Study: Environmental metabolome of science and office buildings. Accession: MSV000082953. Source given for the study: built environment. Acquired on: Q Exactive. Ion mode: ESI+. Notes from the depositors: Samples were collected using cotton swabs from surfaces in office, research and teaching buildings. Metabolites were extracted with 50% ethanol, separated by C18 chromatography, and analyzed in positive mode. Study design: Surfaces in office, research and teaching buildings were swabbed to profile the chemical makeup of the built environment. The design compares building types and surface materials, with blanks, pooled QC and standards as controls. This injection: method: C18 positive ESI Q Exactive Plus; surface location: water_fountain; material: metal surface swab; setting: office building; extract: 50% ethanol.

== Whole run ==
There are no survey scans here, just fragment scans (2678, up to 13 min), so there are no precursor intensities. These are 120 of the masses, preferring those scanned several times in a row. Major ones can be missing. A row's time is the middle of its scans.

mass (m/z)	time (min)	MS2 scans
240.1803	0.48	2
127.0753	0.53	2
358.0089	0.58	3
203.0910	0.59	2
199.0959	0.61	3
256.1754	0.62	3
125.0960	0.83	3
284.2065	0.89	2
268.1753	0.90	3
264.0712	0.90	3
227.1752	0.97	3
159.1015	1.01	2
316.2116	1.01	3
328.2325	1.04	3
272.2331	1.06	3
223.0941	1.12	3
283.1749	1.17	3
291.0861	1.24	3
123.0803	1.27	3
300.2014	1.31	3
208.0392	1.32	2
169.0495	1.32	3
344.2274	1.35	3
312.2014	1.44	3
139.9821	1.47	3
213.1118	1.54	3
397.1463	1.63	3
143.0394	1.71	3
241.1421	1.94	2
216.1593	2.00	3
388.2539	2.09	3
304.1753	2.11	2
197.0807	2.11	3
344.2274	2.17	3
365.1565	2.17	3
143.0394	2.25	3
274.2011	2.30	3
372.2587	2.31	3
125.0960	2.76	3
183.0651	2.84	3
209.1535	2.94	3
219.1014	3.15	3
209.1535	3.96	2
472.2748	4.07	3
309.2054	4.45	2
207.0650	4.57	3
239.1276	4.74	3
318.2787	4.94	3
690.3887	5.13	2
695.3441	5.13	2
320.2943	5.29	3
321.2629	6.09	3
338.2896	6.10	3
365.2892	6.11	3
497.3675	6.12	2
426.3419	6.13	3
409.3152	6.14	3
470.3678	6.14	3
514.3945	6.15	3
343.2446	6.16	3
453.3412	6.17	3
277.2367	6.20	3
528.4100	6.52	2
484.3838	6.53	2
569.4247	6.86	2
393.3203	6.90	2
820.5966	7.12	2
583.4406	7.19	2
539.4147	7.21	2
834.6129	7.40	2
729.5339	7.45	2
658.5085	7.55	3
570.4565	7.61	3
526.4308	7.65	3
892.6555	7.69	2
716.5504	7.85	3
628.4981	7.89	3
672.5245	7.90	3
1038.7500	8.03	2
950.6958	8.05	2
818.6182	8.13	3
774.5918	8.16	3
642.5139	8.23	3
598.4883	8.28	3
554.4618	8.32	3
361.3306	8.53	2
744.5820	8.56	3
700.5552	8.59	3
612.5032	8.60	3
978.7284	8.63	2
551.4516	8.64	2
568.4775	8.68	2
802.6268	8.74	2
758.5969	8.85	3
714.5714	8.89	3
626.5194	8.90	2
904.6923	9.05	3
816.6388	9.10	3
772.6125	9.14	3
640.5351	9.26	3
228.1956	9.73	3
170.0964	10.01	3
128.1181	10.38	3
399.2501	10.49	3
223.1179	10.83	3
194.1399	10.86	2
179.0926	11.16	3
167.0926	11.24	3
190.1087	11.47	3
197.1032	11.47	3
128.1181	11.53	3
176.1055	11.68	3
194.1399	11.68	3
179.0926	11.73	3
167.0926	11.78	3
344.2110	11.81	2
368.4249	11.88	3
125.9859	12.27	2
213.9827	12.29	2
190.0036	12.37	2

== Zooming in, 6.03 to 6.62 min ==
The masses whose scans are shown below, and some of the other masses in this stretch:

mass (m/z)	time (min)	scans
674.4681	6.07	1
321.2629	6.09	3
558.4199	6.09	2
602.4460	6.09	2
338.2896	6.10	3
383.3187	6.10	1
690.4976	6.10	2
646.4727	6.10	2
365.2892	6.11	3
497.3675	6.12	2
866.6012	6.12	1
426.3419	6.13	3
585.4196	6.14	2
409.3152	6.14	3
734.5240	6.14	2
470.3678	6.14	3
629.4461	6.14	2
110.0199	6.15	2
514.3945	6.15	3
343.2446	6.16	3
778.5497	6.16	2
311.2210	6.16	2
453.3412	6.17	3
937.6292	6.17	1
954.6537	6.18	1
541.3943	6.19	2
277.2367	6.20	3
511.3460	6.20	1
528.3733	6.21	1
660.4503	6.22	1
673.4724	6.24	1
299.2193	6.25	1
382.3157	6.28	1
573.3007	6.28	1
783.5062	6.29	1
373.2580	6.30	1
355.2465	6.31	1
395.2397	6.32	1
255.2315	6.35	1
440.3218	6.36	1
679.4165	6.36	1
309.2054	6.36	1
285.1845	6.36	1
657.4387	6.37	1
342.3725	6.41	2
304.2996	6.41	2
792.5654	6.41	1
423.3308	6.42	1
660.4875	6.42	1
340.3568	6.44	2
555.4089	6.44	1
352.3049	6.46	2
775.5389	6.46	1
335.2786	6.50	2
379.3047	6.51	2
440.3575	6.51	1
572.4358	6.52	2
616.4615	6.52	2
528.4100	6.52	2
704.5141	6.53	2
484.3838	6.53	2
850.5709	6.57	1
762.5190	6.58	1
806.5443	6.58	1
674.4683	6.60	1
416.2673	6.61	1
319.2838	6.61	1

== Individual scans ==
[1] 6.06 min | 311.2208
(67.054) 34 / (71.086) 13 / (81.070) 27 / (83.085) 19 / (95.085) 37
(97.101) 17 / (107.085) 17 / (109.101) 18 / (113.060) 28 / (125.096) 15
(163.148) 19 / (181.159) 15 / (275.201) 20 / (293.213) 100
Ion formula C18H31O4+; adduct and structure open. (p = 1.00).
Assigned peaks: 181.159 C12H21O+ | 163.148 C12H19+ | 125.096 C8H13O+ | 113.060 C6H9O2+ | 109.101 C8H13+ | 107.085 C8H11+ | 97.101 C7H13+ | 95.085 C7H11+ | 83.085 C6H11+ | 81.070 C6H9+ | 71.086 C5H11+ | 67.054 C5H7+

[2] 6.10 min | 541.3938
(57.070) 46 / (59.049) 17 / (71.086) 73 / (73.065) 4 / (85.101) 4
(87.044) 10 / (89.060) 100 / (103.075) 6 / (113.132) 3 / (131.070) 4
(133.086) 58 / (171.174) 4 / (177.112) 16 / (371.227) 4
[M+H]+ of C27H56O10; a weak lead is CCCCCCCCCOCCOCCOCCOCCOCCOCCOCCOCCOCCO or something close to it. (p = 0.52). Likely class: Organooxygen compounds.
Assigned peaks: 177.112 C8H17O4+ | 171.174 C11H23O+ | 103.075 C5H11O2+ | 89.060 C4H9O2+ | 87.044 C4H7O2+ | 85.101 C6H13+ | 71.086 C5H11+ | 59.049 C3H7O+ | 57.070 C4H9+
Ranked candidates for C27H56O10 [M+H]+: 0.41 CCCCCCCCCOCCOCCOCCOCCOCCOCCOCCOCCOCCO | 0.59 other

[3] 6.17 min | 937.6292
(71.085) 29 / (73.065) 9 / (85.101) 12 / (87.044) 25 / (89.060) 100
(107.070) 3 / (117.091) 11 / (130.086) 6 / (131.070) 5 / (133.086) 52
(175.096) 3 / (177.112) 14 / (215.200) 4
By mass alone: 131.070 C6H11O3+, 130.086 C6H12NO2+, 117.091 C6H13O2+, 89.060 C4H9O2+, 87.044 C4H7O2+, 85.101 C6H13+, 73.065 C4H9O+, 71.085 C5H11+. Possible markers: 89.060 (polyethylene glycol unit).

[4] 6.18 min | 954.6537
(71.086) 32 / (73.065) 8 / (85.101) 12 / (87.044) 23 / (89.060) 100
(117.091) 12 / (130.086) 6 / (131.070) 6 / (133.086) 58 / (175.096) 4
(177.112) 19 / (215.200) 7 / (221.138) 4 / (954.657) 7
By mass alone: 131.070 C6H11O3+, 130.086 C6H12NO2+, 117.091 C6H13O2+, 89.060 C4H9O2+, 87.044 C4H7O2+, 85.101 C6H13+, 73.065 C4H9O+, 71.086 C5H11+. Possible markers: 89.060 (polyethylene glycol unit).

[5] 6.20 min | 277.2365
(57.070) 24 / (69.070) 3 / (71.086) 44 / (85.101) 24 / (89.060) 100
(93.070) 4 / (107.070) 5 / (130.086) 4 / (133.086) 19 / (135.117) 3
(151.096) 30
Tentatively 2-[2-(2-nonoxyethoxy)ethoxy]ethanol, CCCCCCCCCOCCOCCOCCO (C15H32O4, [M+H]+). (p = 0.64).
Assigned peaks: 151.096 C6H15O4+ | 107.070 C4H11O3+ | 85.101 C6H13+ | 71.086 C5H11+ | 57.070 C4H9+
Ranked candidates for C15H32O4 [M+H]+: 0.64 2-[2-(2-nonoxyethoxy)ethoxy]ethanol, CCCCCCCCCOCCOCCOCCO | 0.36 other

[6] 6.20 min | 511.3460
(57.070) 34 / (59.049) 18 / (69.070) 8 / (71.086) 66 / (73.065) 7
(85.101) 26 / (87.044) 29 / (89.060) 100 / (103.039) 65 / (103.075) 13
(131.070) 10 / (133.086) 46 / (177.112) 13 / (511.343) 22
Tentative composition C25H51O10+. Another ion of the same compound would help confirm this. (p = 0.55).
Assigned peaks: 511.343 precursor | 177.112 C8H17O4+ | 131.070 C6H11O3+ | 103.075 C5H11O2+ | 103.039 C4H7O3+ | 89.060 C4H9O2+ | 87.044 C4H7O2+ | 85.101 C6H13+ | 73.065 C4H9O+ | 71.086 C5H11+ | 69.070 C5H9+ | 59.049 C3H7O+ | 57.070 C4H9+

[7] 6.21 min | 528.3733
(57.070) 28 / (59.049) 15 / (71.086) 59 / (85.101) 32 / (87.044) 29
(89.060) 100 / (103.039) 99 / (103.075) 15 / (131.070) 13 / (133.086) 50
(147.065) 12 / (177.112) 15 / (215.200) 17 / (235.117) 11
Tentatively CCCCCCCCCOCCOCCOCCOCCOCCOCCOCCOCC(=O)O (C25H50O10, [M+NH4]+). (p = 0.69). Likely class: Carboxylic acids and derivatives.
Assigned peaks: 235.117 C10H19O6+ | 215.200 C13H27O2+ | 177.112 C8H17O4+ | 147.065 C6H11O4+ | 131.070 C6H11O3+ | 103.075 C5H11O2+ | 103.039 C4H7O3+ | 89.060 C4H9O2+ | 87.044 C4H7O2+ | 85.101 C6H13+ | 71.086 C5H11+ | 59.049 C3H7O+ | 57.070 C4H9+
Ranked candidates for C25H50O10 [M+NH4]+: 0.69 CCCCCCCCCOCCOCCOCCOCCOCCOCCOCCOCC(=O)O | 0.31 other

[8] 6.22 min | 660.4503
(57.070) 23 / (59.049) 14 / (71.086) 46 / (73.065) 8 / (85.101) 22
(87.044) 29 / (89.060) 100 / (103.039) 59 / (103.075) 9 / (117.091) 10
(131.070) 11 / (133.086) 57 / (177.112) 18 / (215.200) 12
By mass alone: 131.070 C6H11O3+, 117.091 C6H13O2+, 103.075 C5H11O2+, 103.039 C4H7O3+, 89.060 C4H9O2+, 87.044 C4H7O2+, 85.101 C6H13+, 73.065 C4H9O+, 71.086 C5H11+, 59.049 C3H7O+, 57.070 C4H9+. Possible markers: 89.060 (polyethylene glycol unit). Formula candidates: C35H66NO8S+ 0.10.

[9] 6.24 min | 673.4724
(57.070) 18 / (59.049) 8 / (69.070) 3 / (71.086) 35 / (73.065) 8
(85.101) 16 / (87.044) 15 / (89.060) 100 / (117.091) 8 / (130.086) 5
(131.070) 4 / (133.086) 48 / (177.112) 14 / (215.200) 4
Tentative composition C33H69O13+. (p = 0.77).
Assigned peaks: 177.112 C8H17O4+ | 117.091 C6H13O2+ | 89.060 C4H9O2+ | 87.044 C4H7O2+ | 85.101 C6H13+ | 73.065 C4H9O+ | 71.086 C5H11+ | 59.049 C3H7O+ | 57.070 C4H9+

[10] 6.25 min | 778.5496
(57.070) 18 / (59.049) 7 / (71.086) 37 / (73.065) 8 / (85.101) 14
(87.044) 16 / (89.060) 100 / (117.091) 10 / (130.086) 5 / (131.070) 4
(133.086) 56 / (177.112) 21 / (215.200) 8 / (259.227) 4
[M+NH4]+ of C37H76O15; a weak lead is CCCCCCCCCOCCOCCOCCOCCOCCOCCOCCOCCOCCOCCOCCOCCOCCOCCO or something close to it. (p = 0.50).
Assigned peaks: 259.227 C15H31O3+ | 215.200 C13H27O2+ | 177.112 C8H17O4+ | 131.070 C6H11O3+ | 117.091 C6H13O2+ | 89.060 C4H9O2+ | 87.044 C4H7O2+ | 85.101 C6H13+ | 73.065 C4H9O+ | 71.086 C5H11+ | 59.049 C3H7O+ | 57.070 C4H9+
Ranked candidates for C37H76O15 [M+NH4]+: 0.38 CCCCCCCCCOCCOCCOCCOCCOCCOCCOCCOCCOCCOCCOCCOCCOCCOCCO | 0.62 other

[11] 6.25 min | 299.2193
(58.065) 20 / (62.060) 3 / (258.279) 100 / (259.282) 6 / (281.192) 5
Elutes with scan 5, and together they fit one molecule, C15H32O4, as [M+H]+ there and [M+Na]+ here. That would make the ion C15H32NaO4+.

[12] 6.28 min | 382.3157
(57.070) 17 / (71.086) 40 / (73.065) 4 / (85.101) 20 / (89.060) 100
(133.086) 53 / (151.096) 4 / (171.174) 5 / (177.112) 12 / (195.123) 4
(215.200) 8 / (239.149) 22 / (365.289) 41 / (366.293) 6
[M+NH4]+ of C19H40O6; a weak lead is 3,6,9,12,15-Pentaoxatetracosan-1-ol, CCCCCCCCCOCCOCCOCCOCCOCCO or something close to it. (p = 0.51). Likely class: Organooxygen compounds.
Assigned peaks: 365.289 C19H41O6+ (loss of NH3) | 239.149 C10H23O6+ | 177.112 C8H17O4+ | 171.174 C11H23O+ | 89.060 C4H9O2+ | 85.101 C6H13+ | 73.065 C4H9O+ | 71.086 C5H11+ | 57.070 C4H9+
Ranked candidates for C19H40O6 [M+NH4]+: 0.37 3,6,9,12,15-Pentaoxatetracosan-1-ol, CCCCCCCCCOCCOCCOCCOCCOCCO | 0.07 CCC(C)CCCCCOCCOCCOCCOCCOCCO | 0.07 CCCCCCC(C)COCCOCCOCCOCCOCCO | 0.05 CCCC(C)CCCCOCCOCCOCCOCCOCCO | 0.05 CCCCCC(C)CCOCCOCCOCCOCCOCCO | 0.39 other

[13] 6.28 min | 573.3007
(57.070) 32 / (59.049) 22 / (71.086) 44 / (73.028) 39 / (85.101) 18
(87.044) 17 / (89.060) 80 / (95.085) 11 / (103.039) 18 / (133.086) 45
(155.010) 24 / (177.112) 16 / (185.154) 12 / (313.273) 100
Tentatively the lipid LPI 16:0 (C25H49O12P, [M+H]+). This scan alone may not settle the call. (p = 0.67).
Assigned peaks: 313.273 C19H37O3+ | 185.154 C11H21O2+ | 177.112 C8H17O4+ | 155.010 C3H8O5P+ | 103.039 C4H7O3+ | 95.085 C7H11+ | 89.060 C4H9O2+ | 87.044 C4H7O2+ | 85.101 C6H13+ | 73.028 C3H5O2+ | 71.086 C5H11+ | 59.049 C3H7O+ | 57.070 C4H9+

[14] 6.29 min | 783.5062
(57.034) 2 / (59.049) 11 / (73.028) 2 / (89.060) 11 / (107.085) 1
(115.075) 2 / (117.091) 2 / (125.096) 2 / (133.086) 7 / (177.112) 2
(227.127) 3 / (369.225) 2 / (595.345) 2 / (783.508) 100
By mass alone: 125.096 C8H13O+, 117.091 C6H13O2+, 115.075 C6H11O2+, 107.085 C8H11+, 89.060 C4H9O2+, 73.028 C3H5O2+, 59.049 C3H7O+, 57.034 C3H5O+. Possible markers: 89.060 (polyethylene glycol unit).

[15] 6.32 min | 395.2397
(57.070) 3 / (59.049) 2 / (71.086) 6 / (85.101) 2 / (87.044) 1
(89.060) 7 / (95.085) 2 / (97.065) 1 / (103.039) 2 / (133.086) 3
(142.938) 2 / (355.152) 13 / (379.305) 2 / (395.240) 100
Likely formula C20H36O6 ([M+Na]+, ion C20H36NaO6+). (p = 0.75).
Assigned peaks: 395.240 precursor | 103.039 C4H7O3+ | 97.065 C6H9O+ | 95.085 C7H11+ | 89.060 C4H9O2+ | 87.044 C4H7O2+ | 85.101 C6H13+ | 71.086 C5H11+ | 59.049 C3H7O+ | 57.070 C4H9+

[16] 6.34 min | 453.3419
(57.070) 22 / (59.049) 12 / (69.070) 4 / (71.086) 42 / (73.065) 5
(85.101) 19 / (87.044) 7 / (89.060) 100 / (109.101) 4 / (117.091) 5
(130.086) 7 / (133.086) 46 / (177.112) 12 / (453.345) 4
Tentatively CCCCCCCCCOCCOCCOCCOCCOCCOCCOCCO (C23H48O8, [M+H]+). (p = 0.54). Likely class: Organooxygen compounds.
Assigned peaks: 453.345 precursor | 177.112 C8H17O4+ | 117.091 C6H13O2+ | 109.101 C8H13+ | 89.060 C4H9O2+ | 87.044 C4H7O2+ | 85.101 C6H13+ | 73.065 C4H9O+ | 71.086 C5H11+ | 59.049 C3H7O+ | 57.070 C4H9+
Ranked candidates for C23H48O8 [M+H]+: 0.54 CCCCCCCCCOCCOCCOCCOCCOCCOCCOCCO | 0.03 CC(C)CCCCCCOCCOCCOCCOCCOCCOCCOCCO (in silico) | 0.43 other

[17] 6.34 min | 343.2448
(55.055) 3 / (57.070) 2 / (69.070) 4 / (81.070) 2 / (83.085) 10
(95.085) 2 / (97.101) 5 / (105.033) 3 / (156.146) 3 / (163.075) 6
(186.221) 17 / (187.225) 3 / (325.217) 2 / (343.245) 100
Ion formula C17H36NaO5+; adduct and structure open. Another ion of the same compound would help confirm this.

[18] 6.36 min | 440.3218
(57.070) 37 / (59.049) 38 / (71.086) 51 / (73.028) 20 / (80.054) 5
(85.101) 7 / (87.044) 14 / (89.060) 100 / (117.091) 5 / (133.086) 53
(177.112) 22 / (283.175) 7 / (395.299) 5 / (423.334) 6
Tentatively CCCCCCCCCOCCOCCOCCOCCOCCOCC(=O)O (C21H42O8, [M+NH4]+). This scan alone may not settle the call. (p = 0.64).
Assigned peaks: 395.299 C20H43O7+ (loss of CH3NO) | 283.175 C12H27O7+ | 177.112 C8H17O4+ | 117.091 C6H13O2+ | 89.060 C4H9O2+ | 87.044 C4H7O2+ | 85.101 C6H13+ | 73.028 C3H5O2+ | 71.086 C5H11+ | 59.049 C3H7O+ | 57.070 C4H9+
Ranked candidates for C21H42O8 [M+NH4]+: 0.64 CCCCCCCCCOCCOCCOCCOCCOCCOCC(=O)O | 0.36 other

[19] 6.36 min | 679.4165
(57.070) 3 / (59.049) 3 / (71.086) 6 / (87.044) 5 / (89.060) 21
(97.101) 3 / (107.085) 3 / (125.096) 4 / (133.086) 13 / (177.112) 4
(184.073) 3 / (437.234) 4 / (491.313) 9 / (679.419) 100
Tentative composition C39H60NaO8+. The call may need more than this one scan. (p = 0.59).
Assigned peaks: 679.419 precursor | 491.313 C30H44NaO4+ | 125.096 C8H13O+ | 107.085 C8H11+ | 97.101 C7H13+ | 87.044 C4H7O2+ | 71.086 C5H11+ | 59.049 C3H7O+ | 57.070 C4H9+
Ranked candidates for C39H60O8 [M+Na]+: 0.26 CC(C)(C)c1cc(CCC(=O)OCC(CO)(CO)COC(=O)CCc2cc(C(C)(C)C)c(O)c(C(C)(C)C)c2)cc(C(C)(C)C)c1O | 0.74 other

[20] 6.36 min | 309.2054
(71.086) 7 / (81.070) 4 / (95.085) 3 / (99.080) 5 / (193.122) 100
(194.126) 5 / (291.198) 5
Likely formula C18H28O4 ([M+H]+, ion C18H29O4+). (p = 0.83).
Assigned peaks: 193.122 C12H17O2+ | 99.080 C6H11O+ | 81.070 C6H9+ | 71.086 C5H11+

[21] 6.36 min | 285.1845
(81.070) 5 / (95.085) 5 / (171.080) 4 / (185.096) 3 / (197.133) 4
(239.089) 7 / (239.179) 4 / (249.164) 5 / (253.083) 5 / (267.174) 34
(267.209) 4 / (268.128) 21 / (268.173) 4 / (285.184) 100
Likely formula C19H24O2 ([M+H]+, ion C19H25O2+). (p = 0.80).
Assigned peaks: 285.184 precursor | 267.174 C19H23O+ (loss of H2O) | 249.164 C19H21+ (loss of 2 H2O) | 239.179 C18H23+ (loss of CH2O2) | 197.133 C15H17+ (loss of C4H8O2) | 185.096 C13H13O+ | 171.080 C12H11O+ | 95.085 C7H11+ | 81.070 C6H9+

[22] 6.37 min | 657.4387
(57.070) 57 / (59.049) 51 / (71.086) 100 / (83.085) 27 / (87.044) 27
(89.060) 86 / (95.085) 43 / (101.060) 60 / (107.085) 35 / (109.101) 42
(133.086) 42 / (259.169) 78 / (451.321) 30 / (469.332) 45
By mass alone: 109.101 C8H13+, 107.085 C8H11+, 101.060 C5H9O2+, 95.085 C7H11+, 89.060 C4H9O2+, 87.044 C4H7O2+, 83.085 C6H11+, 71.086 C5H11+, 59.049 C3H7O+, 57.070 C4H9+. Possible markers: 89.060 (polyethylene glycol unit).

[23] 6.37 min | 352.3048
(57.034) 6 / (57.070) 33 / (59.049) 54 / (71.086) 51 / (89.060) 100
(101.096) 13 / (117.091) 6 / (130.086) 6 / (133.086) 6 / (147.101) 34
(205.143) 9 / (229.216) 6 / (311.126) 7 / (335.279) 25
Likely formula C18H38O5 ([M+NH4]+, ion C18H42NO5+). (p = 0.87).
Assigned peaks: 335.279 C18H39O5+ (loss of NH3) | 147.101 C7H15O3+ | 117.091 C6H13O2+ | 101.096 C6H13O+ | 71.086 C5H11+ | 59.049 C3H7O+ | 57.070 C4H9+ | 57.034 C3H5O+
Ranked candidates for C18H38O5 [M+NH4]+: 0.09 2-[2-[2-(2-decoxyethoxy)ethoxy]ethoxy]ethanol, CCCCCCCCCCOCCOCCOCCOCCO | 0.05 CCCCCCCCOCC(C)OCC(C)OCCOCCO (in silico) | 0.03 CCCCC(CC)COCC(C)OCC(C)OCCOCCO (in silico) | 0.83 other

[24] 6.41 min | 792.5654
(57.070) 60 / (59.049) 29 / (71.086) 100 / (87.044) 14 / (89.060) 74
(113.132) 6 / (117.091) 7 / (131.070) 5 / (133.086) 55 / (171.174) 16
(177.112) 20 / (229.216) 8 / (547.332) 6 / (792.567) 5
[M+NH4]+ of C38H78O15; a weak lead is CCCCCCCCCCOCCOCCOCCOCCOCCOCCOCCOCCOCCOCCOCCOCCOCCOCCO or something close to it. (p = 0.67). Likely class: Organooxygen compounds.
Assigned peaks: 792.567 precursor | 547.332 C24H51O13+ | 229.216 C14H29O2+ | 177.112 C8H17O4+ | 171.174 C11H23O+ | 131.070 C6H11O3+ | 117.091 C6H13O2+ | 113.132 C8H17+ | 89.060 C4H9O2+ | 87.044 C4H7O2+ | 71.086 C5H11+ | 59.049 C3H7O+ | 57.070 C4H9+

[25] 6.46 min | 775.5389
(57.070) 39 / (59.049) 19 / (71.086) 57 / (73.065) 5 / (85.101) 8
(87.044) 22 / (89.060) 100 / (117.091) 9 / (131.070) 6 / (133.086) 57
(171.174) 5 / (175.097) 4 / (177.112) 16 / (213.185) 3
Elutes with scan 24, and together they fit one molecule, C38H78O15, as [M+NH4]+ there and [M+H]+ here. So this ion is probably C38H79O15+.
Assigned peaks: 177.112 C8H17O4+ | 171.174 C11H23O+ | 131.070 C6H11O3+ | 117.091 C6H13O2+ | 89.060 C4H9O2+ | 87.044 C4H7O2+ | 85.101 C6H13+ | 73.065 C4H9O+ | 71.086 C5H11+ | 59.049 C3H7O+ | 57.070 C4H9+

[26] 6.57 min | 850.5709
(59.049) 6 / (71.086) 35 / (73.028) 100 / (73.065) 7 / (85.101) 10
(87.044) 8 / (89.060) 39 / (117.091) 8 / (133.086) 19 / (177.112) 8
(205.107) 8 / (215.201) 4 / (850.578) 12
By mass alone: 117.091 C6H13O2+, 89.060 C4H9O2+, 87.044 C4H7O2+, 85.101 C6H13+, 73.065 C4H9O+, 73.028 C3H5O2+, 71.086 C5H11+, 59.049 C3H7O+. Possible markers: 89.060 (polyethylene glycol unit).

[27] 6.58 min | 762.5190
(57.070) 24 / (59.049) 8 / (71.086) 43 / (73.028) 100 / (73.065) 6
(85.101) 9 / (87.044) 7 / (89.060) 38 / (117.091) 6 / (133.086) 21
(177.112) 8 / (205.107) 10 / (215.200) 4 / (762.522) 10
By mass alone: 117.091 C6H13O2+, 89.060 C4H9O2+, 87.044 C4H7O2+, 85.101 C6H13+, 73.065 C4H9O+, 73.028 C3H5O2+, 71.086 C5H11+, 59.049 C3H7O+, 57.070 C4H9+. Possible markers: 89.060 (polyethylene glycol unit).

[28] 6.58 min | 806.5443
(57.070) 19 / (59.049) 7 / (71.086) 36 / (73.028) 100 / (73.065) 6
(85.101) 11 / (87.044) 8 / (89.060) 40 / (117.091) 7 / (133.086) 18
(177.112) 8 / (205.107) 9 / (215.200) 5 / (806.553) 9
By mass alone: 117.091 C6H13O2+, 89.060 C4H9O2+, 87.044 C4H7O2+, 85.101 C6H13+, 73.065 C4H9O+, 73.028 C3H5O2+, 71.086 C5H11+, 59.049 C3H7O+, 57.070 C4H9+. Possible markers: 89.060 (polyethylene glycol unit).

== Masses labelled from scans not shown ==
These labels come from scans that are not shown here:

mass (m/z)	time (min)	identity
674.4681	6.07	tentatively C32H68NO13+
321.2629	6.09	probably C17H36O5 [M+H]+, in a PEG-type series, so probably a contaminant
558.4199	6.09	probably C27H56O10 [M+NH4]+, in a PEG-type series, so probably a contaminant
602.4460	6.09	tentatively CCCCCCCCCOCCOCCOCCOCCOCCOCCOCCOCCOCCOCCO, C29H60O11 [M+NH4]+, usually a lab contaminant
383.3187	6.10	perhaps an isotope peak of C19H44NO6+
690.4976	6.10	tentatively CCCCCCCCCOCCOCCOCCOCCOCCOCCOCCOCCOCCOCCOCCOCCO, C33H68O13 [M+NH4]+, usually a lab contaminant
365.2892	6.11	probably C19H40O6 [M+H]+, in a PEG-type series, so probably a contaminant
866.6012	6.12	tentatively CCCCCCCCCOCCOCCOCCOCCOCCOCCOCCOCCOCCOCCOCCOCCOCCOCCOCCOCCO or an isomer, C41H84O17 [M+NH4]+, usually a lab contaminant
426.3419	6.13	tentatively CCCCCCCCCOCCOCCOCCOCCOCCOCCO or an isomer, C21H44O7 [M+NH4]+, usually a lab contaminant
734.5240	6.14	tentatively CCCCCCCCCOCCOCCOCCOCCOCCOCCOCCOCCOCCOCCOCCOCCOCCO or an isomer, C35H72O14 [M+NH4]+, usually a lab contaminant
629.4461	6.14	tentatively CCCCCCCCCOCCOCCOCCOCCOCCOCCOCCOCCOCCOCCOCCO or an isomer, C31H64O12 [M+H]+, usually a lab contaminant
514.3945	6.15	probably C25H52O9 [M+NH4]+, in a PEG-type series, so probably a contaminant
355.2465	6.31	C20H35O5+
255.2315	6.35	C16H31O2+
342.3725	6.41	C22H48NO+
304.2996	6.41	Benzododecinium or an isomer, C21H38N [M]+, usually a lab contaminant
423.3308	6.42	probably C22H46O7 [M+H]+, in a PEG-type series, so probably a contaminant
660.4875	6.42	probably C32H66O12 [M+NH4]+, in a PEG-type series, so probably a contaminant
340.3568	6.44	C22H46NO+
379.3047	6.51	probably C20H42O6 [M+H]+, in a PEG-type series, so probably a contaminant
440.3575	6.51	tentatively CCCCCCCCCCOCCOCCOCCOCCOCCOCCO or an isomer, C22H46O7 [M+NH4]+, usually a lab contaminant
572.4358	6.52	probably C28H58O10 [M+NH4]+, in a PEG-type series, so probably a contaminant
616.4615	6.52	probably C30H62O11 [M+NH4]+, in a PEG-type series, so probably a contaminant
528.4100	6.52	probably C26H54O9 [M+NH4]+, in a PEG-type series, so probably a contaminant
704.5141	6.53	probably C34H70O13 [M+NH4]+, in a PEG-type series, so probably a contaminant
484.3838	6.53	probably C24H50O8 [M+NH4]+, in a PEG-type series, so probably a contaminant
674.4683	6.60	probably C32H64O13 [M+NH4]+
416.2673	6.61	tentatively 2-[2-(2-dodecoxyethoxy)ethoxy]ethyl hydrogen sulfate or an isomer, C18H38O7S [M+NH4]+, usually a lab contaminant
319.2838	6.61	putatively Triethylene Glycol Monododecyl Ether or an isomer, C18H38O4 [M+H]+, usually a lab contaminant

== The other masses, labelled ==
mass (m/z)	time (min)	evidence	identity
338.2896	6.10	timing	probably [M+NH4]+ of the molecule that gives 321.2629 (C17H36O5), in a PEG-type series, so probably a contaminant
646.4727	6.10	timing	probably [M+NH4]+ of the molecule that gives 629.4461 (tentatively CCCCCCCCCOCCOCCOCCOCCOCCOCCOCCOCCOCCOCCOCCO or an isomer), usually a lab contaminant
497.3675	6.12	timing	probably [M+H]+ of the molecule that gives 514.3945 (C25H52O9), in a PEG-type series, so probably a contaminant
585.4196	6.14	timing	probably [M+H]+ of the molecule that gives 602.4460 (tentatively CCCCCCCCCOCCOCCOCCOCCOCCOCCOCCOCCOCCOCCO), usually a lab contaminant
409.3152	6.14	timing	probably [M+H]+ of the molecule that gives 426.3419 (tentatively CCCCCCCCCOCCOCCOCCOCCOCCOCCO or an isomer), usually a lab contaminant
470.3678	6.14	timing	probably [M+NH4]+ of the molecule that gives 453.3412 (tentatively CCCCCCCCCOCCOCCOCCOCCOCCOCCOCCO), usually a lab contaminant
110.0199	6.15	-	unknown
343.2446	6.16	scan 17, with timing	probably [M+Na]+ of the molecule that gives 321.2629 (C17H36O5), in a PEG-type series, so probably a contaminant
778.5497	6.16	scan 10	tentatively CCCCCCCCCOCCOCCOCCOCCOCCOCCOCCOCCOCCOCCOCCOCCOCCOCCO or an isomer, C37H76O15 [M+NH4]+, usually a lab contaminant
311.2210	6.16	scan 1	C18H31O4+
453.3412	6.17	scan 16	tentatively CCCCCCCCCOCCOCCOCCOCCOCCOCCOCCO, C23H48O8 [M+H]+, usually a lab contaminant
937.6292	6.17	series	likely an ethoxylated polymer, one of a series 44.026 Da apart in neutral mass
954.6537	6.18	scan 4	unknown
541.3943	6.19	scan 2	tentatively CCCCCCCCCOCCOCCOCCOCCOCCOCCOCCOCCOCCO or an isomer, C27H56O10 [M+H]+, usually a lab contaminant
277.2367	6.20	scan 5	tentatively 2-[2-(2-nonoxyethoxy)ethoxy]ethanol, C15H32O4 [M+H]+, usually a lab contaminant
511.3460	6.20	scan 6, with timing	probably [M+H]+ of the molecule that gives 528.3733 (tentatively CCCCCCCCCOCCOCCOCCOCCOCCOCCOCCOCC(=O)O), usually a lab contaminant
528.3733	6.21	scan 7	tentatively CCCCCCCCCOCCOCCOCCOCCOCCOCCOCCOCC(=O)O, C25H50O10 [M+NH4]+, usually a lab contaminant
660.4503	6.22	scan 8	unknown
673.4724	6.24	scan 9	tentatively C33H69O13+, in a PEG-type series, so probably a contaminant
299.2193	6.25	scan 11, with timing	probably [M+Na]+ of the molecule that gives 277.2367 (tentatively 2-[2-(2-nonoxyethoxy)ethoxy]ethanol), usually a lab contaminant
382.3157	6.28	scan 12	tentatively 3,6,9,12,15-Pentaoxatetracosan-1-ol or an isomer, C19H40O6 [M+NH4]+, usually a lab contaminant
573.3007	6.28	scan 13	tentatively LPI 16:0, C25H49O12P [M+H]+
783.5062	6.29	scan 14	unknown
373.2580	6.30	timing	probably [M+H]+ of the molecule that gives 395.2397 (C20H36O6)
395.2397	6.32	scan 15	probably C20H36O6 [M+Na]+
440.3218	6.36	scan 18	tentatively CCCCCCCCCOCCOCCOCCOCCOCCOCC(=O)O, C21H42O8 [M+NH4]+, usually a lab contaminant
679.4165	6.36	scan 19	tentatively C39H60NaO8+
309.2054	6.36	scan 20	probably C18H28O4 [M+H]+
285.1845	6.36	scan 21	probably C19H24O2 [M+H]+
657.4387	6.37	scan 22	unknown
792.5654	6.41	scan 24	tentatively CCCCCCCCCCOCCOCCOCCOCCOCCOCCOCCOCCOCCOCCOCCOCCOCCOCCO or an isomer, C38H78O15 [M+NH4]+, usually a lab contaminant
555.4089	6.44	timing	probably [M+H]+ of the molecule that gives 572.4358 (C28H58O10), in a PEG-type series, so probably a contaminant
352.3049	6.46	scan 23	probably C18H38O5 [M+NH4]+, in a PEG-type series, so probably a contaminant
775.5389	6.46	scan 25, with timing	probably [M+H]+ of the molecule that gives 792.5654 (C38H78O15), usually a lab contaminant
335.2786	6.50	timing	probably [M+H]+ of the molecule that gives 352.3049 (C18H38O5), in a PEG-type series, so probably a contaminant
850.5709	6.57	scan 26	unknown
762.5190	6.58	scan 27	unknown
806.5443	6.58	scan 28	unknown

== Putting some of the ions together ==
- At 6.09 min, 3 masses probably come from one molecule, C17H36O5, in a PEG-type series, so probably a contaminant: 321.2629 [M+H]+, 343.2446 [M+Na]+ and 338.2896 [M+NH4]+.
- At 6.09 min, 2 masses probably come from one molecule, tentatively CCCCCCCCCOCCOCCOCCOCCOCCOCCOCCOCCOCCOCCO (C29H60O11), usually a lab contaminant: 602.4460 [M+NH4]+ and 585.4196 [M+H]+.
- At 6.13 min, 2 masses probably come from one molecule, tentatively CCCCCCCCCOCCOCCOCCOCCOCCOCCO or an isomer (C21H44O7), usually a lab contaminant: 426.3419 [M+NH4]+ and 409.3152 [M+H]+.
- At 6.14 min, 2 masses probably come from one molecule, tentatively CCCCCCCCCOCCOCCOCCOCCOCCOCCOCCOCCOCCOCCOCCO or an isomer (C31H64O12), usually a lab contaminant: 629.4461 [M+H]+ and 646.4727 [M+NH4]+.
- At 6.15 min, 2 masses probably come from one molecule, C25H52O9, in a PEG-type series, so probably a contaminant: 514.3945 [M+NH4]+ and 497.3675 [M+H]+.
- At 6.17 min, 2 masses probably come from one molecule, tentatively CCCCCCCCCOCCOCCOCCOCCOCCOCCOCCO (C23H48O8), usually a lab contaminant: 453.3412 [M+H]+ and 470.3678 [M+NH4]+.
- At 6.20 min, 2 masses probably come from one molecule, tentatively 2-[2-(2-nonoxyethoxy)ethoxy]ethanol (C15H32O4), usually a lab contaminant: 277.2367 [M+H]+ and 299.2193 [M+Na]+.
- At 6.21 min, 2 masses probably come from one molecule, tentatively CCCCCCCCCOCCOCCOCCOCCOCCOCCOCCOCC(=O)O (C25H50O10), usually a lab contaminant: 528.3733 [M+NH4]+ and 511.3460 [M+H]+.
- At 6.32 min, 2 masses probably come from one molecule, C20H36O6: 395.2397 [M+Na]+ and 373.2580 [M+H]+.
- At 6.41 min, 2 masses probably come from one molecule, tentatively CCCCCCCCCCOCCOCCOCCOCCOCCOCCOCCOCCOCCOCCOCCOCCOCCOCCO or an isomer (C38H78O15), usually a lab contaminant: 792.5654 [M+NH4]+ and 775.5389 [M+H]+.
- At 6.46 min, 2 masses probably come from one molecule, C18H38O5, in a PEG-type series, so probably a contaminant: 352.3049 [M+NH4]+ and 335.2786 [M+H]+.
- At 6.52 min, 2 masses probably come from one molecule, C28H58O10, in a PEG-type series, so probably a contaminant: 572.4358 [M+NH4]+ and 555.4089 [M+H]+.